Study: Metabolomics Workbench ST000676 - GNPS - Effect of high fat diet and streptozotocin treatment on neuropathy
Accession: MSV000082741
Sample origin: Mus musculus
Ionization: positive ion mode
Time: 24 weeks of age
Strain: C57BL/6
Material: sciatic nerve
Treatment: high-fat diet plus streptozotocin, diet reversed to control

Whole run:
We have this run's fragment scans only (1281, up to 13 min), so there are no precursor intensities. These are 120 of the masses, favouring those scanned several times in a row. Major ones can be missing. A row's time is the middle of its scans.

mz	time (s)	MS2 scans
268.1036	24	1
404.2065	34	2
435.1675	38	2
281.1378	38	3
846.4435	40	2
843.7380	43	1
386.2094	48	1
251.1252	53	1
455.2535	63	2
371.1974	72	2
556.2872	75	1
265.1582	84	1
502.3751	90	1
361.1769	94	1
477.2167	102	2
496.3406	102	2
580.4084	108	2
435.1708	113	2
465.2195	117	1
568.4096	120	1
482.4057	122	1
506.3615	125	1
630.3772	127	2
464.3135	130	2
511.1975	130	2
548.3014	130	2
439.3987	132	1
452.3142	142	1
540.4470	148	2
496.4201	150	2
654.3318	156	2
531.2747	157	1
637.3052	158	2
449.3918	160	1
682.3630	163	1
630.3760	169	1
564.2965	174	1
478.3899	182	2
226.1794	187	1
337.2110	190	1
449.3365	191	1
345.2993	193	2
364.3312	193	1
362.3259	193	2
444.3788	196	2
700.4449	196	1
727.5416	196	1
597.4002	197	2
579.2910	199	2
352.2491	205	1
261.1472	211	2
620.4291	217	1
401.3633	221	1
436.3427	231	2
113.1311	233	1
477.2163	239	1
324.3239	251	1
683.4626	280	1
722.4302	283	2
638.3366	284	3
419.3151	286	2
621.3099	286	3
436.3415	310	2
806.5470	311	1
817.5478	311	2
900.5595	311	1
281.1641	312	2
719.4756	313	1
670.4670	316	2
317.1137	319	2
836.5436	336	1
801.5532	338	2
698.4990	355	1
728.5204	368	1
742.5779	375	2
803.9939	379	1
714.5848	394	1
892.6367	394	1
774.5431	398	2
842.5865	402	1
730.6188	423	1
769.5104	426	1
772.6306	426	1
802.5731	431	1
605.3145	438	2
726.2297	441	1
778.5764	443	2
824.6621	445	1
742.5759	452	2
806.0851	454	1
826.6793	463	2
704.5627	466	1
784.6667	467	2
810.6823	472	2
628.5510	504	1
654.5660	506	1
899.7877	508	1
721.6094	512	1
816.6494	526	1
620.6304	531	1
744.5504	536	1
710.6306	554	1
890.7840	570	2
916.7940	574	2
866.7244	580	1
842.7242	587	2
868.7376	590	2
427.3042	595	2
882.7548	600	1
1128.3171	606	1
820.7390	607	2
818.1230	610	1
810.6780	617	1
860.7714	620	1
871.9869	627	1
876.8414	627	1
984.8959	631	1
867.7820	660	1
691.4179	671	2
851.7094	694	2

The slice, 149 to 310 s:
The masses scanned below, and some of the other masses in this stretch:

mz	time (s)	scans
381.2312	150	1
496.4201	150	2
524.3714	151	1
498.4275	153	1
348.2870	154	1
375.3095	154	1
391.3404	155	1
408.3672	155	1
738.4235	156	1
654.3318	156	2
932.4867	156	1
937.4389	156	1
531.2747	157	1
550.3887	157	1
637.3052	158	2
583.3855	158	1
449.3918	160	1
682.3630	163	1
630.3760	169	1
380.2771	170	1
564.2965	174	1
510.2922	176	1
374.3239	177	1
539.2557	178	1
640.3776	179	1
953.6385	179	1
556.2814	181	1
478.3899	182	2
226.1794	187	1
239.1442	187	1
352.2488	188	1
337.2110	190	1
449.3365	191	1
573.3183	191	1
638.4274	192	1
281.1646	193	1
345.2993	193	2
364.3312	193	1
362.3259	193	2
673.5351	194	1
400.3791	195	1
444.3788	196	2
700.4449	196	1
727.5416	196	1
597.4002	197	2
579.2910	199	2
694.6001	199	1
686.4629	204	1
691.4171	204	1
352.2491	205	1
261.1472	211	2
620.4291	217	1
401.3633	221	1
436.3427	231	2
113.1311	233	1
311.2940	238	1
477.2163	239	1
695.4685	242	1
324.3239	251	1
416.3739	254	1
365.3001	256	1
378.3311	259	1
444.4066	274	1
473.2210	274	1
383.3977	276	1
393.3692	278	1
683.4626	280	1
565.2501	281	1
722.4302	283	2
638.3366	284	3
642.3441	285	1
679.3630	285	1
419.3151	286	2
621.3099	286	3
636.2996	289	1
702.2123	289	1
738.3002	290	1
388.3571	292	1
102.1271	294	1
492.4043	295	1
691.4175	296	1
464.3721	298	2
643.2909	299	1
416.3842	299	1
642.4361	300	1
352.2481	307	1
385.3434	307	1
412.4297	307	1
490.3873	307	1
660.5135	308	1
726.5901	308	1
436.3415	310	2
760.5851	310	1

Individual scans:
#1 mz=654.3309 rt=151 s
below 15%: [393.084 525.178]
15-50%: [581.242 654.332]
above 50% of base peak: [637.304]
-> Tentatively CC(C)(C)c1ccc(OP2(=O)OCC3(CO2)COP(=O)(Oc2ccc(C(C)(C)C)cc2C(C)(C)C)OC3)c(C(C)(C)C)c1 (C33H50O8P2, [M+NH4]+). Estimated probability 0.63.
Annotated peaks: 654.332 precursor; 637.304 C33H51O8P2+ loss of NH3; 581.242 C29H43O8P2+ loss of C4H11N; 525.178 C25H35O8P2+ loss of C8H19N
Possible structures for C33H50O8P2 [M+NH4]+ (probability): CC(C)(C)c1ccc(OP2(=O)OCC3(CO2)COP(=O)(Oc2ccc(C(C)(C)C)cc2C(C)(C)C)OC3)c(C(C)(C)C)c1 (63%); something else (37%)

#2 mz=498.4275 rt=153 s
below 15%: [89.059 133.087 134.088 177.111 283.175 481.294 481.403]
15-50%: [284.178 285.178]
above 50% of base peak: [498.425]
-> Best ion formula, uncertain: C26H58NO7+. The selected precursor is its M+2 isotope peak.

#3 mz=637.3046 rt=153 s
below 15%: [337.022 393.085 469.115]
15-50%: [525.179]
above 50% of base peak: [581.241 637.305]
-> Elutes with scan 1, and the two masses fit one molecule, C33H50O8P2, as [M+NH4]+ there and [M+H]+ here. So this ion is probably C33H51O8P2+.
Annotated peaks: 637.305 precursor; 581.241 C29H43O8P2+ loss of C4H8; 525.179 C25H35O8P2+ loss of C8H16; 469.115 C21H27O8P2+ loss of C12H24; 393.085 C15H23O8P2+; 337.022 C11H15O8P2+

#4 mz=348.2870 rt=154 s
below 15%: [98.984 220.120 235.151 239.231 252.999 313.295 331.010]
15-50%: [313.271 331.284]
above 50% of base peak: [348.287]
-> Composition C20H39NNaO2+; not identified further. Another ion of the same compound would help confirm this.

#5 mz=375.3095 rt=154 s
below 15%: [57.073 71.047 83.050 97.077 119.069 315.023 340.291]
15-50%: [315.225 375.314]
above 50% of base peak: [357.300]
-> Formula candidates: C21H43O5+ 0.75. The first would be C21H42O5 as [M+H]+. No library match.

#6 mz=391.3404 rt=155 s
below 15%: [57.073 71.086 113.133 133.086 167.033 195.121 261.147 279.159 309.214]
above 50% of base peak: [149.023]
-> Best ion formula, uncertain: C22H47O5+. Another ion of the same compound would help confirm this.

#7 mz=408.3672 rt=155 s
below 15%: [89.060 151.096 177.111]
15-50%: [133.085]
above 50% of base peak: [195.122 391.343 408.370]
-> Tentatively 2-[2-[2-(2-tetradecoxyethoxy)ethoxy]ethoxy]ethanol, CCCCCCCCCCCCCCOCCOCCOCCOCCO or a related isomer (C22H46O5, [M+NH4]+). Estimated probability 0.51. Likely class: Organooxygen compounds.
Annotated peaks: 408.370 precursor; 391.343 C22H47O5+ loss of NH3; 195.122 C8H19O5+

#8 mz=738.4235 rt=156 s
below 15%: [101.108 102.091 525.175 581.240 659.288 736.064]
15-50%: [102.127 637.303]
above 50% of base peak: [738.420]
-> Low-mass fragments fit 102.127 C6H16N+. Formula candidates: C42H60NO10+ 0.18. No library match.

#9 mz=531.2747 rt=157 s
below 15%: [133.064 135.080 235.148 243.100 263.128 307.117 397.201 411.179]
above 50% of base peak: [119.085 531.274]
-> Best ion formula, uncertain: C33H39O6+. Another ion of the same compound would help confirm this. Estimated probability 0.78.
Annotated peaks: 531.274 precursor; 411.179 C24H27O6+ loss of C9H12; 397.201 C24H29O5+ loss of C9H10O; 307.117 C16H19O6+; 263.128 C15H19O4+; 243.100 C15H15O3+; 235.148 C18H19+; 133.064 C9H9O+; 119.085 C9H11+

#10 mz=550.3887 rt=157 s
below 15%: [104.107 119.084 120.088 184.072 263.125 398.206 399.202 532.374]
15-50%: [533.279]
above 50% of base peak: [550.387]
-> Composition C28H57NO7P+; not identified further.

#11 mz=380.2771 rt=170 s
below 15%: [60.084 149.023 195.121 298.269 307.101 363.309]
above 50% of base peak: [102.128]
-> Composition C20H39NNaO4+; not identified further. Another ion of the same compound would help confirm this. Estimated probability 0.96.
Annotated peaks: 102.128 C6H16N+

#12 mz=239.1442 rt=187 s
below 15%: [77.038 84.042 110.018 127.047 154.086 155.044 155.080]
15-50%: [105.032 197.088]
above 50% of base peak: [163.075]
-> Low-mass fragments fit 77.038 C6H5+. No confident formula. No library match.

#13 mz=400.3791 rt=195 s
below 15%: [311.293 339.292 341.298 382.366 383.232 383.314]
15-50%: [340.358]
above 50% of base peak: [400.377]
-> Composition C24H50NO3+; not identified further. Estimated probability 0.95.
Annotated peaks: 400.377 precursor; 340.358 C22H46NO+ loss of C2H4O2; 311.293 C20H39O2+ loss of C4H11NO

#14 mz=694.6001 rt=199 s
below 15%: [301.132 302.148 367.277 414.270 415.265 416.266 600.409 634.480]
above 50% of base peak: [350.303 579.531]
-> Formula candidates: C42H80NO6+ 0.43. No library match.

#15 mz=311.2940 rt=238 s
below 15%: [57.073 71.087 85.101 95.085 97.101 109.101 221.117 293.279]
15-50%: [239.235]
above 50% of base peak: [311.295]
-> Composition C20H39O2+; not identified further. Estimated probability 0.94. Likely class: Fatty Acyls.
Annotated peaks: 311.295 precursor; 239.235 C16H31O+ loss of C4H8O; 109.101 C8H13+; 97.101 C7H13+; 95.085 C7H11+; 85.101 C6H13+
Possible structures for C20H40O3 [M+H-H2O]+ (probability): 3-hydroxybutyl hexadecanoate, CCCCCCCCCCCCCCCC(=O)OCCC(C)O (8%); 2-hydroxybutyl hexadecanoate, CCCCCCCCCCCCCCCC(=O)OCC(O)CC (6%); something else (86%)

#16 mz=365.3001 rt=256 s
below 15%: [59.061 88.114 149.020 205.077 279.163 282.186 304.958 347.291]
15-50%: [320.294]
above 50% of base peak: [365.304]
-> Low-mass fragments fit 59.061 C2H7N2+. No confident formula. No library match.

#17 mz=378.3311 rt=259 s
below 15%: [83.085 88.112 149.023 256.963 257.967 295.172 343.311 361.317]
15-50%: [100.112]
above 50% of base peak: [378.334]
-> Low-mass fragments fit 100.112 C6H14N+, 83.085 C6H11+. No confident formula. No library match.

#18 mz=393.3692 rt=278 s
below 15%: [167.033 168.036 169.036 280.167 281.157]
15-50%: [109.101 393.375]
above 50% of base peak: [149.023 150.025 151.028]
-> Low-mass fragments fit 109.101 C8H13+. No confident formula. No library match.

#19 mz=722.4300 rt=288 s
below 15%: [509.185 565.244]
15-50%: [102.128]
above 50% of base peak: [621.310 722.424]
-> Low-mass fragments fit 102.128 C6H16N+. Formula candidates: C35H64NO14+ 0.09. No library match.

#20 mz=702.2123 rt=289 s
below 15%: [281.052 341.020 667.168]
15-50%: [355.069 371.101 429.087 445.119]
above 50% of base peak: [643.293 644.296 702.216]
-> Reads as siloxane background ion. Estimated probability 0.95.

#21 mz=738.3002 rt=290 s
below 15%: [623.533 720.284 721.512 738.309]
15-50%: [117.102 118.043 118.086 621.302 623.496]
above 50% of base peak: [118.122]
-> Low-mass fragments fit 118.122 C6H16NO+, 118.086 C5H12NO2+, 117.102 C5H13N2O+. No confident formula. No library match.

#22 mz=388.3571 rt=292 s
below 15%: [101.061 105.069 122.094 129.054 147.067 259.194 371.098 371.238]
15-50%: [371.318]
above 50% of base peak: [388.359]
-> Low-mass fragments fit 105.069 C8H9+, 101.061 C5H9O2+. No confident formula. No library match.

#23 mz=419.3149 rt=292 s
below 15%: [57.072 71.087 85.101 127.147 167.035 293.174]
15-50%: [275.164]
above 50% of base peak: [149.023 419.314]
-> Composition C26H43O4+; not identified further. Estimated probability 0.99.
Annotated peaks: 419.314 precursor; 293.174 C17H25O4+ loss of C9H18; 275.164 C17H23O3+ loss of C9H20O; 167.035 C8H7O4+; 149.023 C8H5O3+; 127.147 C9H19+; 85.101 C6H13+

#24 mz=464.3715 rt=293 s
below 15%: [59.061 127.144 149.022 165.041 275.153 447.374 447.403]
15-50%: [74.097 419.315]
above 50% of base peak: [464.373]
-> Best ion formula, uncertain: C28H50NO4+. A better scan would help confirm this. Estimated probability 0.72.
Annotated peaks: 464.373 precursor; 419.315 C26H43O4+ loss of C2H7N; 165.041 C8H7NO3+•; 149.022 C8H5O3+

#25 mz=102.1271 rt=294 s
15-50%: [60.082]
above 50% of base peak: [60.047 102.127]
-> Best ion formula, uncertain: C6H16N+.

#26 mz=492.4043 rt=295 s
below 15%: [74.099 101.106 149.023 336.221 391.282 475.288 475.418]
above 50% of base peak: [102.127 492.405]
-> Best ion formula, uncertain: C30H54NO4+. Estimated probability 0.81.
Annotated peaks: 492.405 precursor; 391.282 C24H39O4+ loss of C6H15N; 149.023 C8H5O3+

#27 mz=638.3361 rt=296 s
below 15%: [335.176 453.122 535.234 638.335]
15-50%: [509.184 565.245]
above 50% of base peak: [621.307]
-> Best ion formula, uncertain: C33H54NO7P2+. Estimated probability 0.59.
Annotated peaks: 638.335 precursor; 621.307 C33H51O7P2+ loss of NH3; 565.245 C29H43O7P2+ loss of C4H11N; 509.184 C25H35O7P2+ loss of C8H19N
Possible structures for C33H50O7P2 [M+NH4]+ (probability): CC(C)(C)c1ccc(OP2OCC3(CO2)COP(=O)(Oc2ccc(C(C)(C)C)cc2C(C)(C)C)OC3)c(C(C)(C)C)c1 (39%); something else (61%)

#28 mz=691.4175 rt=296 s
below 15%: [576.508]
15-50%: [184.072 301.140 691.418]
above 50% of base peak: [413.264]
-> Best ion formula, uncertain: C40H60NaO8+. Estimated probability 0.68.
Annotated peaks: 691.418 precursor; 413.264 C24H38NaO4+; 301.140 C16H22NaO4+

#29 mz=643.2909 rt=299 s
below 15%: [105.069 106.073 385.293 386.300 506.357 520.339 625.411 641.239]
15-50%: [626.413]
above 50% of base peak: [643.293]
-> Composition C33H50NaO7P2+; not identified further. Another ion of the same compound would help confirm this.

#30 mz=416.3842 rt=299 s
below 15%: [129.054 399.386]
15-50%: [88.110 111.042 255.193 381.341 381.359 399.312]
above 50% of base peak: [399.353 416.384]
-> No confident formula. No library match.

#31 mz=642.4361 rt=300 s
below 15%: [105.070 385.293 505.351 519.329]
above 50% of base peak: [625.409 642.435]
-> Best ion formula, uncertain: C38H60NO7+. Estimated probability 0.51.
Annotated peaks: 642.435 precursor; 625.409 C38H57O7+ loss of NH3; 505.351 C30H49O6+ loss of C8H11NO; 385.293 C22H41O5+; 105.070 C8H9+
Possible structures for C38H56O7 [M+NH4]+ (probability): CCCCCCCCCCCCCCCC(=O)OCC(O)C1OC(c2ccc(C)cc2)OC2COC(c3ccc(C)cc3)OC21 (in silico) (10%); something else (90%)

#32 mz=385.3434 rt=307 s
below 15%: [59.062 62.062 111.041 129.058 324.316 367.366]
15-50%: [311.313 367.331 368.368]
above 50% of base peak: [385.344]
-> Precursor loses H2O to 367.331. No confident formula. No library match.

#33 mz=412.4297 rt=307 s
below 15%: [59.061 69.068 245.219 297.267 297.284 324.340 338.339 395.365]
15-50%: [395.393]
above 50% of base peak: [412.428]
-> Low-mass fragments fit 59.061 C2H7N2+. No confident formula. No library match.

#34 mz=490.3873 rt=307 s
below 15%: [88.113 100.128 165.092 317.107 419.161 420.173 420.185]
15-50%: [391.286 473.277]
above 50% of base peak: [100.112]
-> Low-mass fragments fit 100.112 C6H14N+, 88.113 C5H14N+. Formula candidates: C30H52NO4+ 0.15. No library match.

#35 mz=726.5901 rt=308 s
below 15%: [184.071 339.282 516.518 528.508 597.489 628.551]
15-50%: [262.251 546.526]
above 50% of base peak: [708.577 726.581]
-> Composition C42H80NO8+; not identified further. Estimated probability 1.00.
Annotated peaks: 726.581 precursor; 708.577 C42H78NO7+ loss of H2O; 597.489 C39H65O4+; 546.526 C36H68NO2+ loss of C6H12O6; 262.251 C18H32N+

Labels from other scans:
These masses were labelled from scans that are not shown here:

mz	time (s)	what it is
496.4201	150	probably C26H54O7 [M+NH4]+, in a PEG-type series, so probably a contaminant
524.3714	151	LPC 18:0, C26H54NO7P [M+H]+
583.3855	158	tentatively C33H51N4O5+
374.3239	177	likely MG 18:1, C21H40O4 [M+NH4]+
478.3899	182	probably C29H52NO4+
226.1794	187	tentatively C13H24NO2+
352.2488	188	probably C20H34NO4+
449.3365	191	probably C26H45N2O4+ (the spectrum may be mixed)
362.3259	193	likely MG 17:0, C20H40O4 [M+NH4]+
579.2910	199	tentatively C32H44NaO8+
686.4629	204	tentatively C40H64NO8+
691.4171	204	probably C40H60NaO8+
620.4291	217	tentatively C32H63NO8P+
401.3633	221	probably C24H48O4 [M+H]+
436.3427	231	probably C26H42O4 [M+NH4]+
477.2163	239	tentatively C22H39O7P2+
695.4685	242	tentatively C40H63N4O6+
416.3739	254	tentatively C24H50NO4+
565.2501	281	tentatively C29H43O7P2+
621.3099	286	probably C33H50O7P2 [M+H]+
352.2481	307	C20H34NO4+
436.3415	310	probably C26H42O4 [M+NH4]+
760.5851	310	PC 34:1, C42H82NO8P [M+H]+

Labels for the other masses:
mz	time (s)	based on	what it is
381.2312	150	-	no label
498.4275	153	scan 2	perhaps an isotope peak of C26H58NO7+
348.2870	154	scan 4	probably C20H39NNaO2+
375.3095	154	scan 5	no label
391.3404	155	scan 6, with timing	probably [M+H]+ of the molecule that gives 408.3672 (C22H46O5), usually a lab contaminant
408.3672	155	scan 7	tentatively 2-[2-[2-(2-tetradecoxyethoxy)ethoxy]ethoxy]ethanol or an isomer, C22H46O5 [M+NH4]+, usually a lab contaminant
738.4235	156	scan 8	no label
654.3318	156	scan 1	tentatively CC(C)(C)c1ccc(OP2(=O)OCC3(CO2)COP(=O)(Oc2ccc(C(C)(C)C)cc2C(C)(C)C)OC3)c(C(C)(C)C)c1, C33H50O8P2 [M+NH4]+, usually a lab contaminant
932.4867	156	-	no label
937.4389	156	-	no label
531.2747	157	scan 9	tentatively C33H39O6+
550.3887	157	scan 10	probably C28H57NO7P+
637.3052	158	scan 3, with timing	probably [M+H]+ of the molecule that gives 654.3318 (C33H50O8P2), usually a lab contaminant
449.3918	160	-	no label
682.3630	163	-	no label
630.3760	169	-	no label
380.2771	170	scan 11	probably C20H39NNaO4+
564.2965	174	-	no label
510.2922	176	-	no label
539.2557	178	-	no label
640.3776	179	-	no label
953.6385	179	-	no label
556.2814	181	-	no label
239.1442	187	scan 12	no label
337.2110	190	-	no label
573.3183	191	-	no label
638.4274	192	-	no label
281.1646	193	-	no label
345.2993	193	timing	probably [M+H]+ of the molecule that gives 362.3259 (likely MG 17:0)
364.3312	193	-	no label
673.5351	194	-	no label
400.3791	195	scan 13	C24H50NO3+
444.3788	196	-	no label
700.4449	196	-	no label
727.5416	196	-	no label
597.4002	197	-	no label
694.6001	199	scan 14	no label
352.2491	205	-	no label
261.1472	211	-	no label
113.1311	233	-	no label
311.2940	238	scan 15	C20H39O2+
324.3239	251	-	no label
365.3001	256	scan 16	no label
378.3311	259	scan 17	no label
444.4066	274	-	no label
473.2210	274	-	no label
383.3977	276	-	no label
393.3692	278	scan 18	no label
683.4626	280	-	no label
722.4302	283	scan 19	no label
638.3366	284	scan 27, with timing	probably [M+NH4]+ of the molecule that gives 621.3099 (C33H50O7P2)
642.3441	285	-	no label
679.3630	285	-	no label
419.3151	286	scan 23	C26H43O4+
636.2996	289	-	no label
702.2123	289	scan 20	probably a siloxane background ion
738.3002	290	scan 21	no label
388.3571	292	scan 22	no label
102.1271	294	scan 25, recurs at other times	tentatively C6H16N+ (perhaps background, or a peak's tail)
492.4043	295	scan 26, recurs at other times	tentatively C30H54NO4+ (perhaps background, or a peak's tail)
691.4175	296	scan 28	tentatively C40H60NaO8+
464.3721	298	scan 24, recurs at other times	tentatively C28H50NO4+ (perhaps background, or a peak's tail)
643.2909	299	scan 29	probably C33H50NaO7P2+
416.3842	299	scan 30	no label
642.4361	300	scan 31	tentatively C38H60NO7+
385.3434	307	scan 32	no label
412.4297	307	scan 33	no label
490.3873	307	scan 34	no label
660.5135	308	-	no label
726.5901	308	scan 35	C42H80NO8+

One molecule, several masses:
- At 155 s, 2 masses probably come from one molecule, tentatively 2-[2-[2-(2-tetradecoxyethoxy)ethoxy]ethoxy]ethanol or an isomer (C22H46O5), usually a lab contaminant: 408.3672 [M+NH4]+ and 391.3404 [M+H]+.
- At 156 s, 2 masses probably come from one molecule, tentatively CC(C)(C)c1ccc(OP2(=O)OCC3(CO2)COP(=O)(Oc2ccc(C(C)(C)C)cc2C(C)(C)C)OC3)c(C(C)(C)C)c1 (C33H50O8P2), usually a lab contaminant: 654.3318 [M+NH4]+ and 637.3052 [M+H]+.
- At 193 s, 2 masses probably come from one molecule, likely MG 17:0 (C20H40O4): 362.3259 [M+NH4]+ and 345.2993 [M+H]+.
- At 286 s, 2 masses probably come from one molecule, C33H50O7P2: 621.3099 [M+H]+ and 638.3366 [M+NH4]+.